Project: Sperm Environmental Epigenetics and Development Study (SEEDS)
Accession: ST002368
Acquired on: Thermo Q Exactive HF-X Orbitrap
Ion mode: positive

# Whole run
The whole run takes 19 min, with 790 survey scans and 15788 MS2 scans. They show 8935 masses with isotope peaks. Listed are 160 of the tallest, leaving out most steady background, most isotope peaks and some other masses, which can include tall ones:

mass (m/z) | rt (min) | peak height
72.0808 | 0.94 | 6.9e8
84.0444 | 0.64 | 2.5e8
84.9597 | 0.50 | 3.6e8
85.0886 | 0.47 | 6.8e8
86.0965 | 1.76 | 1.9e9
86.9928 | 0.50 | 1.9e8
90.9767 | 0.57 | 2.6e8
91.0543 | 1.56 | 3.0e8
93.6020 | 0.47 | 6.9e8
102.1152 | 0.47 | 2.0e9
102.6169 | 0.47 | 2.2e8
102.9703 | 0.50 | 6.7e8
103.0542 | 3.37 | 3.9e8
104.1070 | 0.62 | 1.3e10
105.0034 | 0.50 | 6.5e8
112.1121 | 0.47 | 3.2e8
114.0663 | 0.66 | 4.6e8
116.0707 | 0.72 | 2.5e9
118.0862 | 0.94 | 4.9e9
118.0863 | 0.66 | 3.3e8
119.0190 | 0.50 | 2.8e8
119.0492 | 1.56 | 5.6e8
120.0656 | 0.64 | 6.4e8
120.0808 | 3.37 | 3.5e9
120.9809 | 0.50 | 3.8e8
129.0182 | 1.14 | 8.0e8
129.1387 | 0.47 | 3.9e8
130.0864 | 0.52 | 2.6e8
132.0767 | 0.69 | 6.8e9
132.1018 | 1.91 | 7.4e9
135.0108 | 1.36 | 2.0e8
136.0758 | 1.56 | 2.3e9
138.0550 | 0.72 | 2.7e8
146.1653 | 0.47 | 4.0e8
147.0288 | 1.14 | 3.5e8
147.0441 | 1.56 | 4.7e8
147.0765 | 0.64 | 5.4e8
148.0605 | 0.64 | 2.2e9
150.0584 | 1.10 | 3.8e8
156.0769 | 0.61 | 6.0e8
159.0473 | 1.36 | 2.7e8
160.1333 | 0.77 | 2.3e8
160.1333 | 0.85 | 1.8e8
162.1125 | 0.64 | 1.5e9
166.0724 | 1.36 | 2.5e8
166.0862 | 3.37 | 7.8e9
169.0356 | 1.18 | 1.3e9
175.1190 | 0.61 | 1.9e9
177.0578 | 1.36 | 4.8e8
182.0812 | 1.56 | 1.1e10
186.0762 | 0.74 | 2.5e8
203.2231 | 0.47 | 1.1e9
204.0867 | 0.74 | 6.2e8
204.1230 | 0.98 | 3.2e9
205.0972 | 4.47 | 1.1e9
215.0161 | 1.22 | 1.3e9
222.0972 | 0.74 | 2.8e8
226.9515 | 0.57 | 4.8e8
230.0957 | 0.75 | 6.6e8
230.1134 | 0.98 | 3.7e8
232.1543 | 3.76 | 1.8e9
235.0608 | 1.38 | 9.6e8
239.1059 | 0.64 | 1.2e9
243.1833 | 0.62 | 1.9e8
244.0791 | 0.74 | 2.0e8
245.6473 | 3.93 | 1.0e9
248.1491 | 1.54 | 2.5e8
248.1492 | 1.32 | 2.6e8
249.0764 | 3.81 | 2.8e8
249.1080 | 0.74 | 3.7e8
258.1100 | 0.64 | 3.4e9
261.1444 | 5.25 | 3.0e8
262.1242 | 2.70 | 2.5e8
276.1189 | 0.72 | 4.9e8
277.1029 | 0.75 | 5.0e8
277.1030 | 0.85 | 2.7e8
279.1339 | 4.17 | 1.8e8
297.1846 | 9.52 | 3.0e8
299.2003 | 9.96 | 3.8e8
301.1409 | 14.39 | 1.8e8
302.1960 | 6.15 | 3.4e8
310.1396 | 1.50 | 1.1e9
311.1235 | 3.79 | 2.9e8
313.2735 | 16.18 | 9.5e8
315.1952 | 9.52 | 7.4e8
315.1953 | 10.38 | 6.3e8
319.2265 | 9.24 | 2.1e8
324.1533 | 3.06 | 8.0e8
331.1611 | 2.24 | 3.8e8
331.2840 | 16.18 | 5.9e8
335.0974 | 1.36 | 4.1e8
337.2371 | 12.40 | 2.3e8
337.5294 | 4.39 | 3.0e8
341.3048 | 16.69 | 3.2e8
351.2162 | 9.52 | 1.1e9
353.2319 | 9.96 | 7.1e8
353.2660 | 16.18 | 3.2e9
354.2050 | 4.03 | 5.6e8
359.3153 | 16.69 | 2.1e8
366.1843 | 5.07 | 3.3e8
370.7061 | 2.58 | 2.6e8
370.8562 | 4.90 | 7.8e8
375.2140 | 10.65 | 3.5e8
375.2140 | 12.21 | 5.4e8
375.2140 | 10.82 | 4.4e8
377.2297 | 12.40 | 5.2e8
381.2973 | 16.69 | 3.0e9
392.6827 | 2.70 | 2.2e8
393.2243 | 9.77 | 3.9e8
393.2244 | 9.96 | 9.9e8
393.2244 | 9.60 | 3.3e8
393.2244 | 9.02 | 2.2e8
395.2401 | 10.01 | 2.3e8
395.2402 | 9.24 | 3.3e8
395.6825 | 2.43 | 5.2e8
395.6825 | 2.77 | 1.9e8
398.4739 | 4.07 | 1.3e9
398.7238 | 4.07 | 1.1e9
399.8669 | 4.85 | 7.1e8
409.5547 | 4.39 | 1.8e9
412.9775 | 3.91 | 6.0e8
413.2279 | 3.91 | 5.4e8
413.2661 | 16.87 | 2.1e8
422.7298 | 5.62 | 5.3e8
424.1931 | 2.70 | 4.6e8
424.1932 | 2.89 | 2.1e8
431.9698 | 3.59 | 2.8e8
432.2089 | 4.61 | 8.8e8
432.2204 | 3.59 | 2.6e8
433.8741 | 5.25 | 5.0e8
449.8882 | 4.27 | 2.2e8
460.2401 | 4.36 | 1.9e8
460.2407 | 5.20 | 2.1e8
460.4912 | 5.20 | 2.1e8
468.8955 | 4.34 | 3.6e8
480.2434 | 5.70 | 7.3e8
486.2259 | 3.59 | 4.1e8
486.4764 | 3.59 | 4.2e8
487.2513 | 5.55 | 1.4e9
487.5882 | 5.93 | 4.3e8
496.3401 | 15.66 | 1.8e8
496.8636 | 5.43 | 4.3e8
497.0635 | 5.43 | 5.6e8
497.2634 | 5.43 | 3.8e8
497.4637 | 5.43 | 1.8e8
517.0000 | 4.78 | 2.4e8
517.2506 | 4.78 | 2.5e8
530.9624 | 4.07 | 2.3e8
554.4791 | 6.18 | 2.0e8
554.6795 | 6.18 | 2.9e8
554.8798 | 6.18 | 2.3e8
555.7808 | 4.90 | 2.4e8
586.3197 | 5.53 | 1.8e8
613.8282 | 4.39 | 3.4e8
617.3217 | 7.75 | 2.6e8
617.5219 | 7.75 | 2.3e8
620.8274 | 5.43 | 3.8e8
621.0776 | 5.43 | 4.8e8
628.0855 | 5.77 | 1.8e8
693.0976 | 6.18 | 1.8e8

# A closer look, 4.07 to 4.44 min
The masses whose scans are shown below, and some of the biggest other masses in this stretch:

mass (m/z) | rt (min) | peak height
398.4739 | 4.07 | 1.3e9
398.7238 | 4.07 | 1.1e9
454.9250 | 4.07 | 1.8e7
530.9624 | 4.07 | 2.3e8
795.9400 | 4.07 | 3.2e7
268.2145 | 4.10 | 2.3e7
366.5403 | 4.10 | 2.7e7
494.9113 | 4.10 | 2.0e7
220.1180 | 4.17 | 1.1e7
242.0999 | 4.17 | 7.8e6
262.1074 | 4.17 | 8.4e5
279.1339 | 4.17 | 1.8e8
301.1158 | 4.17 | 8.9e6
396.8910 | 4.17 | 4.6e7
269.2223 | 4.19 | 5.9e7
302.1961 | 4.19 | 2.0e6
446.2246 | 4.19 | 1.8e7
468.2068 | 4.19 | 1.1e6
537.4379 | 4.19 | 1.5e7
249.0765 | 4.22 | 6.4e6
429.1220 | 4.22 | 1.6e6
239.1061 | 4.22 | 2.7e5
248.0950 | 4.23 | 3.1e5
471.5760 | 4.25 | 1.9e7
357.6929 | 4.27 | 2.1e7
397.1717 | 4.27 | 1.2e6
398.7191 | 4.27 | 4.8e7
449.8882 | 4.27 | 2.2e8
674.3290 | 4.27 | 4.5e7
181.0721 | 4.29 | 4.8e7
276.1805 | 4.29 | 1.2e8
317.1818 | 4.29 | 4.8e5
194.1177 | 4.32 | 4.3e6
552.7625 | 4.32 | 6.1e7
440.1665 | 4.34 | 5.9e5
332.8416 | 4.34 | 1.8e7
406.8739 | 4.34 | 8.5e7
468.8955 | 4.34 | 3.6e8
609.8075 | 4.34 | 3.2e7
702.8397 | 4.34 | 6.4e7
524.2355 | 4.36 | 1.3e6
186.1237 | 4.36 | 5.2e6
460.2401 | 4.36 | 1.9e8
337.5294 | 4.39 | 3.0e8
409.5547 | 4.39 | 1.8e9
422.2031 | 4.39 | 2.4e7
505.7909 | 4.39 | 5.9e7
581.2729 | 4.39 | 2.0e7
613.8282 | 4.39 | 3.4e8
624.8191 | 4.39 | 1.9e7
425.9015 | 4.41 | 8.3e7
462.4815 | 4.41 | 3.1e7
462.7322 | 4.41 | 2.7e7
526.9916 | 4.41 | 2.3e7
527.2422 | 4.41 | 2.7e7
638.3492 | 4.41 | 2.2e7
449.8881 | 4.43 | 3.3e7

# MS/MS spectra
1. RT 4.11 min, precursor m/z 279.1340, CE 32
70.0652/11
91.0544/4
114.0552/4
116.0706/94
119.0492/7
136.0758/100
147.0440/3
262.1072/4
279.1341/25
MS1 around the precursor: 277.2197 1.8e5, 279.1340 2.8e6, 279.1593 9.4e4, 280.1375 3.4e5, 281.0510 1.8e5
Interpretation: [M+H]+ of tyrosyl-proline (C14H18N2O4); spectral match. NC(Cc1ccc(O)cc1)C(=O)N1CCCC1C(=O)O. Class: Organic acids and derivatives / Carboxylic acids and derivatives.
Assigned peaks: 70.0652: C4H8N+ pyrrolinium (proline/pyrrolidine immonium); 91.0544: C7H7+ benzyl/tropylium; 114.0552: C5H8NO2+ from *N1CCCC1C(=O)O; 116.0706: C5H10NO2+ from *N1CCCC1C(=O)O; 119.0492: C8H7O+; 136.0758: C8H10NO+ tyrosine immonium; 147.0440: C9H7O2+; 262.1072: C14H16NO4+ (loss of NH3); 279.1341: C14H19N2O4+ precursor

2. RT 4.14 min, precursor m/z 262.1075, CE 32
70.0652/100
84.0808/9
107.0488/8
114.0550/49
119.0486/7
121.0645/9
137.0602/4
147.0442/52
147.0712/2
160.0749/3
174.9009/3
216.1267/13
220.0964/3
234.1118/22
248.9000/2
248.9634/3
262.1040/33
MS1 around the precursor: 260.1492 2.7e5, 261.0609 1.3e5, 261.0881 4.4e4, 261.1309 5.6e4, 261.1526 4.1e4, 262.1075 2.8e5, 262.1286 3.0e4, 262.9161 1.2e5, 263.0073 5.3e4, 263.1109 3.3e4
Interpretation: Elutes with scan 1, and together they fit one molecule, C14H18N2O4, as [M+H]+ there and [M+H-NH3]+ here. That would make the ion C14H16NO4+.
Assigned peaks: 70.0652: C4H8N+; 84.0808: C5H10N+; 107.0488: C7H7O+; 114.0550: C5H8NO2+; 119.0486: C8H7O+; 121.0645: C8H9O+; 137.0602: C8H9O2+; 147.0442: C9H7O2+; 234.1118: C13H16NO3+ (loss of CO)

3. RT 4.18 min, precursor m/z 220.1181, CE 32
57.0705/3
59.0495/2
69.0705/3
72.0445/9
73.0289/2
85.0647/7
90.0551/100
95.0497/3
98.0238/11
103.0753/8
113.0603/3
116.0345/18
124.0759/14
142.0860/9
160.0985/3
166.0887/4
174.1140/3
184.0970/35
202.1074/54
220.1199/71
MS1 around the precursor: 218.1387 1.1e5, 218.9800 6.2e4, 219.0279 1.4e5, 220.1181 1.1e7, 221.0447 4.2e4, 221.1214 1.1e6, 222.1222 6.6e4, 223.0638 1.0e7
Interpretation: C9H17NO5, seen as [M+H]+. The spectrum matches pantothenic acid, CC(C)(CO)C(O)C(=O)NCCC(=O)O (MSI level 2). (Organic oxygen compounds / Organooxygen compounds).
Assigned peaks: 57.0705: C4H9+; 59.0495: C3H7O+; 69.0705: C5H9+; 72.0445: C3H6NO+; 73.0289: C3H5O2+; 85.0647: C5H9O+; 90.0551: C3H8NO2+; 95.0497: C6H7O+; 98.0238: C4H4NO2+; 103.0753: C5H11O2+ from *C(O)C(C)(C)CO; 113.0603: C6H9O2+; 116.0345: C4H6NO3+ from *C(=O)NCCC(=O)O; 124.0759: C7H10NO+; 142.0860: C7H12NO2+ (loss of C2H6O3); 184.0970: C9H14NO3+ (loss of 2 H2O); 202.1074: C9H16NO4+ (loss of H2O); 220.1199: C9H18NO5+ precursor

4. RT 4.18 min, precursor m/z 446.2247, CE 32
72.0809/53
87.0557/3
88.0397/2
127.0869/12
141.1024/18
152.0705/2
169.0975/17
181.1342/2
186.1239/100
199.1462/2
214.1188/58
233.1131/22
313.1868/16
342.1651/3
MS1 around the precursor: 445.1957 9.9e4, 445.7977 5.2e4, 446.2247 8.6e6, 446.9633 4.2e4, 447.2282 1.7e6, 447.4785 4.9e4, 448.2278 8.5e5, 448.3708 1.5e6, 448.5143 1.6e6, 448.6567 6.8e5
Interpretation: Likely formula C18H31N5O8 ([M+H]+, ion C18H32N5O8+). (p = 1.00). Likely class: Polypeptides.
Structure candidates for C18H31N5O8 [M+H]+, most likely first: CC(C)C(NC(=O)C(N)CC(N)=O)C(=O)NC(C(=O)NC(CC(=O)O)C(=O)O)C(C)C (in silico) (0.16); none of these (0.84)
Assigned peaks: 72.0809: C4H10N+; 127.0869: C6H11N2O+; 141.1024: C7H13N2O+; 169.0975: C8H13N2O2+; 186.1239: C8H16N3O2+; 214.1188: C9H16N3O3+; 233.1131: C9H17N2O5+

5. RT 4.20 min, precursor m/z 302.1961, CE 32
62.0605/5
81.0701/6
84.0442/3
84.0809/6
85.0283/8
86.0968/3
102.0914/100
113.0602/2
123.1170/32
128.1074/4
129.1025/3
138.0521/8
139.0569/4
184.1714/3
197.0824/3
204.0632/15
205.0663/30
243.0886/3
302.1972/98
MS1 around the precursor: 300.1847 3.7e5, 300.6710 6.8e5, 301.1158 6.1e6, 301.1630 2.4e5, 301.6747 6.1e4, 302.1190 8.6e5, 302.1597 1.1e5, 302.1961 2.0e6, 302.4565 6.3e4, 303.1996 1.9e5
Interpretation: Best ion formula, uncertain: C15H28NO5+. (p = 0.65).
Assigned peaks: 62.0605: C2H8NO+; 81.0701: C6H9+; 84.0809: C5H10N+; 85.0283: C4H5O2+; 102.0914: C5H12NO+; 123.1170: C9H15+; 302.1972: C15H28NO5+ precursor

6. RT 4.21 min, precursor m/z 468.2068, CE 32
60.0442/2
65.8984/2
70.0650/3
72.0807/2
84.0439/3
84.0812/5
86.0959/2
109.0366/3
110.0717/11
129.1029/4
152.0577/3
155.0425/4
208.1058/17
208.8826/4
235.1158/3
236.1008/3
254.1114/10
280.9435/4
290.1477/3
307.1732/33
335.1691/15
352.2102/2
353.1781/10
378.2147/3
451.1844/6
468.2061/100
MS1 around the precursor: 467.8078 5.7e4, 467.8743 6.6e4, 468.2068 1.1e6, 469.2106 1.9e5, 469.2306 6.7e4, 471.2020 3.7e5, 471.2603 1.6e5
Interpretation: Elutes with scan 4, and together they fit one molecule, C18H31N5O8, as [M+H]+ there and [M+Na]+ here. That would make the ion C18H31N5NaO8+.
Structure candidates for C18H31N5O8 [M+Na]+, most likely first: CC(C)C(NC(=O)C(N)CC(N)=O)C(=O)NC(C(=O)NC(CC(=O)O)C(=O)O)C(C)C (in silico) (0.18); none of these (0.82)
Assigned peaks: 60.0442: C2H6NO+; 70.0650: C4H8N+; 72.0807: C4H10N+; 84.0439: C4H6NO+; 84.0812: C5H10N+; 86.0959: C5H12N+; 109.0366: C3H6N2NaO+; 110.0717: C5H8N3+; 129.1029: C6H13N2O+; 152.0577: C5H6N5O+; 155.0425: C4H8N2NaO3+; 208.1058: C8H15N3NaO2+; 235.1158: C9H16N4NaO2+; 236.1008: C9H15N3NaO3+; 254.1114: C9H17N3NaO4+; 290.1477: C13H21N3NaO3+; 307.1732: C13H24N4NaO3+; 468.2061: C18H31N5NaO8+ precursor

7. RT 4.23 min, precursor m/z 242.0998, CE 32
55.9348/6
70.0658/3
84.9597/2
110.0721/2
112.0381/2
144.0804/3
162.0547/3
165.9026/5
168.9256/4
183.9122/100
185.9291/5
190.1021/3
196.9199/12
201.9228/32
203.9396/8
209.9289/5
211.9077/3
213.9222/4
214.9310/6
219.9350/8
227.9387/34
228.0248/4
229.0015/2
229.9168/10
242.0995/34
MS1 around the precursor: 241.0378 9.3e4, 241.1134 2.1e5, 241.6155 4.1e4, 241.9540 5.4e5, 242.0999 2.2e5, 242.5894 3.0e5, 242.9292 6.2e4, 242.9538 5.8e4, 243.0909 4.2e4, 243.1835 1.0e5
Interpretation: Appears at about the same time as scan 3, and the two masses fit one molecule, C9H17NO5, as [M+H]+ there and [M+Na]+ here. That would make the ion C9H17NNaO5+.

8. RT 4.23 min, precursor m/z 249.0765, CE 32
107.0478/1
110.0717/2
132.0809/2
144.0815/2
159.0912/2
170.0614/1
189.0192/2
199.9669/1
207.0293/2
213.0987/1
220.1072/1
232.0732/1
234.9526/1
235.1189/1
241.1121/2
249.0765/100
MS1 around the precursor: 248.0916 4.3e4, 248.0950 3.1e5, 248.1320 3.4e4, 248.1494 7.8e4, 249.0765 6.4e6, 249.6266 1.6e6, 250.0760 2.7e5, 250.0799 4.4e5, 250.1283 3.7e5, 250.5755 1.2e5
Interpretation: Mass differences fit C3H6 to 207.0293. Fragments with one fitting formula: 110.0717 C5H8N3+. Commonly read as 110.0717 (histidine immonium), though other structures fit.

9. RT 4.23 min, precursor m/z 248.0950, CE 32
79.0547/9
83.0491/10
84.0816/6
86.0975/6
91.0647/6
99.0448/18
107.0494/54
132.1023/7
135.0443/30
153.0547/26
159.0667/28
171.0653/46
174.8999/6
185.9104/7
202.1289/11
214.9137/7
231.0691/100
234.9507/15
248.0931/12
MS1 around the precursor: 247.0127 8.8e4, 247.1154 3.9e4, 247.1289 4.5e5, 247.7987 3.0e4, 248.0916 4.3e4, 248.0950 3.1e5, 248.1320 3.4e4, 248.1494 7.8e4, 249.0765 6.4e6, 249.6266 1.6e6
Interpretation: Ion formula C10H18NO4S+; adduct and structure open. (p = 0.99).
Assigned peaks: 79.0547: C6H7+; 83.0491: C5H7O+; 99.0448: C5H7O2+; 107.0494: C7H7O+; 135.0443: C8H7O2+; 153.0547: C8H9O3+; 171.0653: C8H11O4+ (loss of C2H7NS); 231.0691: C10H15O4S+ (loss of NH3); 248.0931: C10H18NO4S+ precursor

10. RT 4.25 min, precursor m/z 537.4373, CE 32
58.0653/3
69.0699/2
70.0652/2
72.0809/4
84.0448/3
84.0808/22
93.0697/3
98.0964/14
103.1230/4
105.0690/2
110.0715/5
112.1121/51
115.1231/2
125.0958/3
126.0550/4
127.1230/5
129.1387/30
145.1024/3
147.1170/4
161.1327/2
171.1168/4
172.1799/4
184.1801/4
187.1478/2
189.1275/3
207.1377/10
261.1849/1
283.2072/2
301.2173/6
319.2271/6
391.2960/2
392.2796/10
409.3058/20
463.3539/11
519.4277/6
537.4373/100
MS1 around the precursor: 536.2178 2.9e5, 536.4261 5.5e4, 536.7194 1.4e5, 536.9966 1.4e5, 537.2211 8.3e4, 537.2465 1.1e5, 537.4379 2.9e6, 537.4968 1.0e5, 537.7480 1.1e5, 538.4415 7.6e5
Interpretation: Mass differences fit H2O to 519.4277. Tentative formulas, best first: C30H57N4O4+, score 0.71. The first would be C30H56N4O4 as [M+H]+. Under C30H57N4O4+: fragment formulas: 519.4277 C30H55N4O3+, 463.3539 C27H47N2O4+, 409.3058 C23H41N2O4+, 392.2796 C23H38NO4+, 391.2960 C23H39N2O3+, 319.2271 C20H31O3+, 207.1377 C13H19O2+, 189.1275 C13H17O+, 184.1801 C10H22N3+, 171.1168 C13H15+, 147.1170 C11H15+, 129.1387 C7H17N2+, 127.1230 C7H15N2+, 126.0550 C6H8NO2+, 125.0958 C8H13O+, 115.1231 C6H15N2+, 112.1121 C7H14N+, 110.0715 C5H8N3+, 103.1230 C5H15N2+, 98.0964 C6H12N+, 93.0697 C7H9+, 84.0808 C5H10N+, 84.0448 C4H6NO+, 72.0809 C4H10N+, 69.0699 C5H9+, 58.0653 C3H8N+.

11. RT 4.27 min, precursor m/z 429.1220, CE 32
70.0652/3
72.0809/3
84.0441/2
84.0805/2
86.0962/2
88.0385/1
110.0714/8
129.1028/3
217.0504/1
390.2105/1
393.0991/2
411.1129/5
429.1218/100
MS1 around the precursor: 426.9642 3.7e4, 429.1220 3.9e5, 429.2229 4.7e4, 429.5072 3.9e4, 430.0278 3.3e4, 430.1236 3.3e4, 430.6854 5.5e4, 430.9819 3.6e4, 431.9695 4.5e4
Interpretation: Mass differences fit H2O to 411.1129. Tentative formulas, best first: C18H15F2N8O3+, score 0.87; C23H18ClN6O+, score 0.09. Under C18H15F2N8O3+: fragments: 411.1129 C18H13F2N8O2+, 110.0714 C5H8N3+, 88.0385 C3H6NO2+, 84.0805 C5H10N+, 84.0441 C4H6NO+, 72.0809 C4H10N+, 70.0652 C4H8N+.

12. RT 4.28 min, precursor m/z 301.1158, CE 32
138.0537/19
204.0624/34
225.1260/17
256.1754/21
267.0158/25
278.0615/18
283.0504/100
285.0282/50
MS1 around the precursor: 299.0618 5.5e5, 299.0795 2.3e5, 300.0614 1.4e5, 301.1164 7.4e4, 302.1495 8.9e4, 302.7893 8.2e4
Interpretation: Comes out with scan 1, and together they fit one molecule, C14H18N2O4, as [M+H]+ there and [M+Na]+ here. That would make the ion C14H18N2NaO4+.

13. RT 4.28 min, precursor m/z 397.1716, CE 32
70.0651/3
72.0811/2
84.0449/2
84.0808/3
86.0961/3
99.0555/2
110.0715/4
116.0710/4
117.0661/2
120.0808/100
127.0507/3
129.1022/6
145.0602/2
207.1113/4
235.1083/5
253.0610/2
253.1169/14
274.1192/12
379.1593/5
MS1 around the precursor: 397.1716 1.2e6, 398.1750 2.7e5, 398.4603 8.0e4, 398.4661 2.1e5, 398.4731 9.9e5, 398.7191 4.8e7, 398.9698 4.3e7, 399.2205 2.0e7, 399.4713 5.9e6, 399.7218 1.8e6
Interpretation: Likely formula C17H24N4O7 ([M+H]+, ion C17H25N4O7+). (p = 1.00). Likely class: Polypeptides.
Structure candidates for C17H24N4O7 [M+H]+, most likely first: NCC(=O)NC(CO)C(=O)NC(Cc1ccccc1)C(=O)NC(CO)C(=O)O (in silico) (0.22); none of these (0.78)
Assigned peaks: 116.0710: C5H10NO2+; 120.0808: C8H10N+; 129.1022: C6H13N2O+; 235.1083: C12H15N2O3+; 274.1192: C14H16N3O3+

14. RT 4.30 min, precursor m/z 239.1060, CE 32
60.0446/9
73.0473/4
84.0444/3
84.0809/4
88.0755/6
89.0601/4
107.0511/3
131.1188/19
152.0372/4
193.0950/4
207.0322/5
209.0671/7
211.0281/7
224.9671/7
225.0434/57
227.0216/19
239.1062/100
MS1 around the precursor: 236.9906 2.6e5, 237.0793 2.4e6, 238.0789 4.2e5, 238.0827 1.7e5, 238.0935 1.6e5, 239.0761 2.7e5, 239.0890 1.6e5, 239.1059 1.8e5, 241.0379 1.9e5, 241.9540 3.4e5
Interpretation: Best ion formula, uncertain: C8H19N2O4S+. The spectrum may be mixed.

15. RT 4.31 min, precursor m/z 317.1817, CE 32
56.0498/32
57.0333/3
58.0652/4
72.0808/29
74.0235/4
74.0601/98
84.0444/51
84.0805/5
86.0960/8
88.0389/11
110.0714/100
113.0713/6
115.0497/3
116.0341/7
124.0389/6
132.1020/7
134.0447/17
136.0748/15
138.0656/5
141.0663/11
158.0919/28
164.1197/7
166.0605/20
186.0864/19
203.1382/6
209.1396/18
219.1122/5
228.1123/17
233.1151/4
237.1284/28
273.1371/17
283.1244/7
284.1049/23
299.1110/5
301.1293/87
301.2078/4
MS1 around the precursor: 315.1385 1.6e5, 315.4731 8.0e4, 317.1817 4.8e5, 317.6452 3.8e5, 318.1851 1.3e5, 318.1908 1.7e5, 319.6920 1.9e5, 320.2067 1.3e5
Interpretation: Likely formula C13H24N4O5 ([M+H]+, ion C13H25N4O5+). (p = 0.92). Likely class: Polypeptides. A better scan would help confirm this.
Structure candidates for C13H24N4O5 [M+H]+, most likely first: Asn-Ala-Leu, CC(C)CC(NC(=O)C(C)NC(=O)C(N)CC(N)=O)C(=O)O (0.17); Asn-Ala-Ile, CCC(C)C(NC(=O)C(C)NC(=O)C(N)CC(N)=O)C(=O)O (0.10); none of these (0.73)
Assigned peaks: 56.0498: C3H6N+; 58.0652: C3H8N+; 72.0808: C4H10N+; 74.0601: C3H8NO+; 84.0444: C4H6NO+; 84.0805: C5H10N+; 86.0960: C5H12N+; 88.0389: C3H6NO2+; 110.0714: C5H8N3+; 113.0713: C5H9N2O+; 116.0341: C4H6NO3+; 124.0389: C6H6NO2+; 132.1020: C6H14NO2+; 134.0447: C4H8NO4+; 138.0656: C6H8N3O+; 141.0663: C6H9N2O2+; 158.0919: C6H12N3O2+; 166.0605: C7H8N3O2+; 203.1382: C9H19N2O3+; 209.1396: C10H17N4O+; 219.1122: C12H15N2O2+

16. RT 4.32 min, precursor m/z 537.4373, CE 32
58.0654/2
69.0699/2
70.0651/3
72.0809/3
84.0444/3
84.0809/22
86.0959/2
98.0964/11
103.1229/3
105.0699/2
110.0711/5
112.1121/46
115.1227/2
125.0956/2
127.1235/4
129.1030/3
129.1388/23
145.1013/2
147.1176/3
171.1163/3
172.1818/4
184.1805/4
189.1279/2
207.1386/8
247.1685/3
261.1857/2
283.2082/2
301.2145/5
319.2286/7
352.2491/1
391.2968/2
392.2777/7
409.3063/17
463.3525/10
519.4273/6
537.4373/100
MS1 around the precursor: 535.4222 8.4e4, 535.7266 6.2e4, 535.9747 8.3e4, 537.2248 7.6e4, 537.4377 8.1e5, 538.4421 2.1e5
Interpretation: Mass differences fit H2O to 519.4273. Fragments with one fitting formula: 129.1388 C7H17N2+, 127.1235 C7H15N2+, 112.1121 C7H14N+, 110.0711 C5H8N3+, 105.0699 C8H9+, 103.1229 C5H15N2+, 98.0964 C6H12N+, 84.0809 C5H10N+, 84.0444 C4H6NO+, 72.0809 C4H10N+, 70.0651 C4H8N+, 58.0654 C3H8N+. Commonly read as 84.0809 (lysine or pipecolate immonium), though other structures fit. Tentative formulas, best first: C30H57N4O4+, score 0.37.

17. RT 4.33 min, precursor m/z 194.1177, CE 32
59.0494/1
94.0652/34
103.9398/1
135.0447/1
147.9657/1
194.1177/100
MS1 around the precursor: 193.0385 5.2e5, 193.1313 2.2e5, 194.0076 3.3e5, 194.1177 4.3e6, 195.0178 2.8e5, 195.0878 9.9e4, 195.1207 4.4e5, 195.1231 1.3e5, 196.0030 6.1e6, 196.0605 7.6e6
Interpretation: Ion formula C11H16NO2+; adduct and structure open. (p = 0.99).
Assigned peaks: 94.0652: C6H8N+; 194.1177: C11H16NO2+ precursor

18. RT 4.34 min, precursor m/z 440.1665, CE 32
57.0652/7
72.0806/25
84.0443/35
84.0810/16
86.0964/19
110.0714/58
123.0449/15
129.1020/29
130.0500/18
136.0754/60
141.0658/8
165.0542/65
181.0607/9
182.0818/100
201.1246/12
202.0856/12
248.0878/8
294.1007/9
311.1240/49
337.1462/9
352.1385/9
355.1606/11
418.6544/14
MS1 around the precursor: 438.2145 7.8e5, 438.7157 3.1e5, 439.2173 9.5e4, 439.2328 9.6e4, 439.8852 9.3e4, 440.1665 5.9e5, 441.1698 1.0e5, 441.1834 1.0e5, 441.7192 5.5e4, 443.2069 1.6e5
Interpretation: Likely formula C19H25N3O9 ([M+H]+, ion C19H26N3O9+). (p = 0.95). Likely class: Carboxylic acids and derivatives.
Structure candidates for C19H25N3O9 [M+H]+, most likely first: NC(CCC(=O)NC(CCC(=O)NC(Cc1ccc(O)cc1)C(=O)O)C(=O)O)C(=O)O (in silico) (0.15); NC(CCC(=O)NC(CCC(=O)O)C(=O)NC(Cc1ccc(O)cc1)C(=O)O)C(=O)O (in silico) (0.03); none of these (0.82)
Assigned peaks: 72.0806: C4H10N+; 84.0443: C4H6NO+; 84.0810: C5H10N+; 86.0964: C5H12N+; 110.0714: C5H8N3+; 123.0449: C7H7O2+; 129.1020: C6H13N2O+; 130.0500: C5H8NO3+; 136.0754: C8H10NO+; 141.0658: C6H9N2O2+; 165.0542: C9H9O3+; 181.0607: C8H9N2O3+; 182.0818: C9H12NO3+; 202.0856: C12H12NO2+; 248.0878: C8H14N3O6+; 311.1240: C14H19N2O6+; 352.1385: C17H22NO7+ (loss of C2H4N2O2)

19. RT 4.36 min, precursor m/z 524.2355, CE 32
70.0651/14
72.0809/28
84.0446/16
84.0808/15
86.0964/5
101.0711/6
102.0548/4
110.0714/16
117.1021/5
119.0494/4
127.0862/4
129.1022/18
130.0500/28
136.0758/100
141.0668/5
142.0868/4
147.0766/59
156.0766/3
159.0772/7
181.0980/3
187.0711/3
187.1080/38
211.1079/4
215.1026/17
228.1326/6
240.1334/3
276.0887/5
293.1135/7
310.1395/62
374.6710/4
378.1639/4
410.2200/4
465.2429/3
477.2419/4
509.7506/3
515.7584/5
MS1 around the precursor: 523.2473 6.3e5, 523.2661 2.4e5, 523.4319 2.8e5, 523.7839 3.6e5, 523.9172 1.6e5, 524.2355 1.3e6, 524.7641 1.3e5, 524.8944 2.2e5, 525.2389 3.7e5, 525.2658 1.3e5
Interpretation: Best ion formula, uncertain: C23H34N5O9+. (p = 0.63).
Assigned peaks: 70.0651: C4H8N+; 72.0809: C4H10N+; 84.0446: C4H6NO+; 84.0808: C5H10N+; 86.0964: C5H12N+; 101.0711: C4H9N2O+; 110.0714: C5H8N3+; 117.1021: C5H13N2O+; 127.0862: C6H11N2O+; 129.1022: C6H13N2O+; 130.0500: C5H8NO3+; 136.0758: C8H10NO+; 141.0668: C6H9N2O2+; 147.0766: C5H11N2O3+; 159.0772: C6H11N2O3+; 187.1080: C8H15N2O3+; 215.1026: C9H15N2O4+; 276.0887: C15H10N5O+; 293.1135: C14H17N2O5+; 310.1395: C14H20N3O5+

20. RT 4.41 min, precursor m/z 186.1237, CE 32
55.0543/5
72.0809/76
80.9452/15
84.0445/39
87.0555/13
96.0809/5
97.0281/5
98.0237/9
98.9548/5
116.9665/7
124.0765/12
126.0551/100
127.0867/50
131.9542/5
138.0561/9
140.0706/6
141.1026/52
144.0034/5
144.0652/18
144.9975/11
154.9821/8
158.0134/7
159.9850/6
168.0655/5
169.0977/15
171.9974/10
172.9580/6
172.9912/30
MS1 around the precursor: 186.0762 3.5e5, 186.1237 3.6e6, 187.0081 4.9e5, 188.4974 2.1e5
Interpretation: Best ion formula, uncertain: C8H16N3O2+. A better scan would help confirm this. (p = 0.87).
Structure candidates for C8H17N3O3 [M+H-H2O]+, most likely first: 2-amino-N-(2-hydroxy-2-methylpropyl)butanediamide, CC(C)(O)CNC(=O)C(N)CC(N)=O (0.10); none of these (0.90)
Assigned peaks: 55.0543: C4H7+; 72.0809: C4H10N+; 84.0445: C4H6NO+; 87.0555: C3H7N2O+ (loss of C5H9NO); 96.0809: C6H10N+ (loss of C2H6N2O2); 97.0281: C5H5O2+ (loss of C3H11N3); 98.0237: C4H4NO2+ (loss of C4H12N2); 124.0765: C7H10NO+ (loss of CH6N2O); 126.0551: C6H8NO2+ (loss of C2H8N2); 127.0867: C6H11N2O+ (loss of C2H5NO); 140.0706: C7H10NO2+ (loss of CH6N2); 141.1026: C7H13N2O+ (loss of CH3NO); 169.0977: C8H13N2O2+ (loss of NH3)

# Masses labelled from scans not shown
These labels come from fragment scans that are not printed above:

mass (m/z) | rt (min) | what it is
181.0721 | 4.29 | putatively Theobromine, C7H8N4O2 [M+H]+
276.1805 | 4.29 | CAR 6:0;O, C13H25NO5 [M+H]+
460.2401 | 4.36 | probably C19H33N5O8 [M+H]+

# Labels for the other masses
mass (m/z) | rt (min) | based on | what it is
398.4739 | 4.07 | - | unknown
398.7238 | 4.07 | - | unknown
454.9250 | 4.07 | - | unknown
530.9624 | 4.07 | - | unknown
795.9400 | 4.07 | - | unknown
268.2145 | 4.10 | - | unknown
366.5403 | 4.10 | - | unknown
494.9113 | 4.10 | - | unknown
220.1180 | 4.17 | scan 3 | putatively pantothenic acid, C9H17NO5 [M+H]+
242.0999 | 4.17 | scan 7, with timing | probably [M+Na]+ of the molecule that gives 220.1180 (putatively pantothenic acid)
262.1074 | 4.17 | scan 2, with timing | probably [M+H-NH3]+ of the molecule that gives 279.1339 (putatively tyrosyl-proline)
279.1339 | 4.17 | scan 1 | putatively tyrosyl-proline, C14H18N2O4 [M+H]+
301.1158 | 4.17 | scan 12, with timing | probably [M+Na]+ of the molecule that gives 279.1339 (putatively tyrosyl-proline)
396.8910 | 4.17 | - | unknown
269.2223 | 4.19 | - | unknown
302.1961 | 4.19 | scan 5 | tentatively C15H28NO5+
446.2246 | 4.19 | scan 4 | probably C18H31N5O8 [M+H]+
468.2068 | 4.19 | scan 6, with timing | probably [M+Na]+ of the molecule that gives 446.2246 (C18H31N5O8)
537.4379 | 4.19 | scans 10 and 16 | unknown
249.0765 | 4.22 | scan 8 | unknown
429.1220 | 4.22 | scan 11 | unknown
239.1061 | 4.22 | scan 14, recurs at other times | tentatively C8H19N2O4S+ (the spectrum may be mixed) (perhaps background, or a peak's tail)
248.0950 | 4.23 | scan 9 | C10H18NO4S+
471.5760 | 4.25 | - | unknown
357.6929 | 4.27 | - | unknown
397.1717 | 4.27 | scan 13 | probably C17H24N4O7 [M+H]+
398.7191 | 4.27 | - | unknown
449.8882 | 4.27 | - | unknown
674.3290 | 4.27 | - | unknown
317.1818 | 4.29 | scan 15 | probably C13H24N4O5 [M+H]+
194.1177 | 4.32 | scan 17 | C11H16NO2+
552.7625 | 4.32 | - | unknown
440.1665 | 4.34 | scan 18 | probably C19H25N3O9 [M+H]+
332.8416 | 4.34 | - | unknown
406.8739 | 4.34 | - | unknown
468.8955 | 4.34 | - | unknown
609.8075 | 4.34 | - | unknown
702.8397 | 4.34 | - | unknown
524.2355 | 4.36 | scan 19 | tentatively C23H34N5O9+
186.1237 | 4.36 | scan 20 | tentatively C8H16N3O2+
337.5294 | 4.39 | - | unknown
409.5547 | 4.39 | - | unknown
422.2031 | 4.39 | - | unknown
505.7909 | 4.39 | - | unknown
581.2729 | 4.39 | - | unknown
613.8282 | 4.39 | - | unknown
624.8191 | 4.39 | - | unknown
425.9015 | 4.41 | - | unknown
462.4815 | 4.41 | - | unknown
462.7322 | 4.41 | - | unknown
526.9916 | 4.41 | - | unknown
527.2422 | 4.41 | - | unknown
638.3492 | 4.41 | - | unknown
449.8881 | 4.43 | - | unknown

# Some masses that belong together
- At 4.17 min, 3 masses probably come from one molecule, putatively tyrosyl-proline (C14H18N2O4): 279.1339 [M+H]+, 301.1158 [M+Na]+ and 262.1074 [M+H-NH3]+.
- At 4.17 min, 2 masses probably come from one molecule, putatively pantothenic acid (C9H17NO5): 220.1180 [M+H]+ and 242.0999 [M+Na]+.
- At 4.19 min, 2 masses probably come from one molecule, C18H31N5O8: 446.2246 [M+H]+ and 468.2068 [M+Na]+.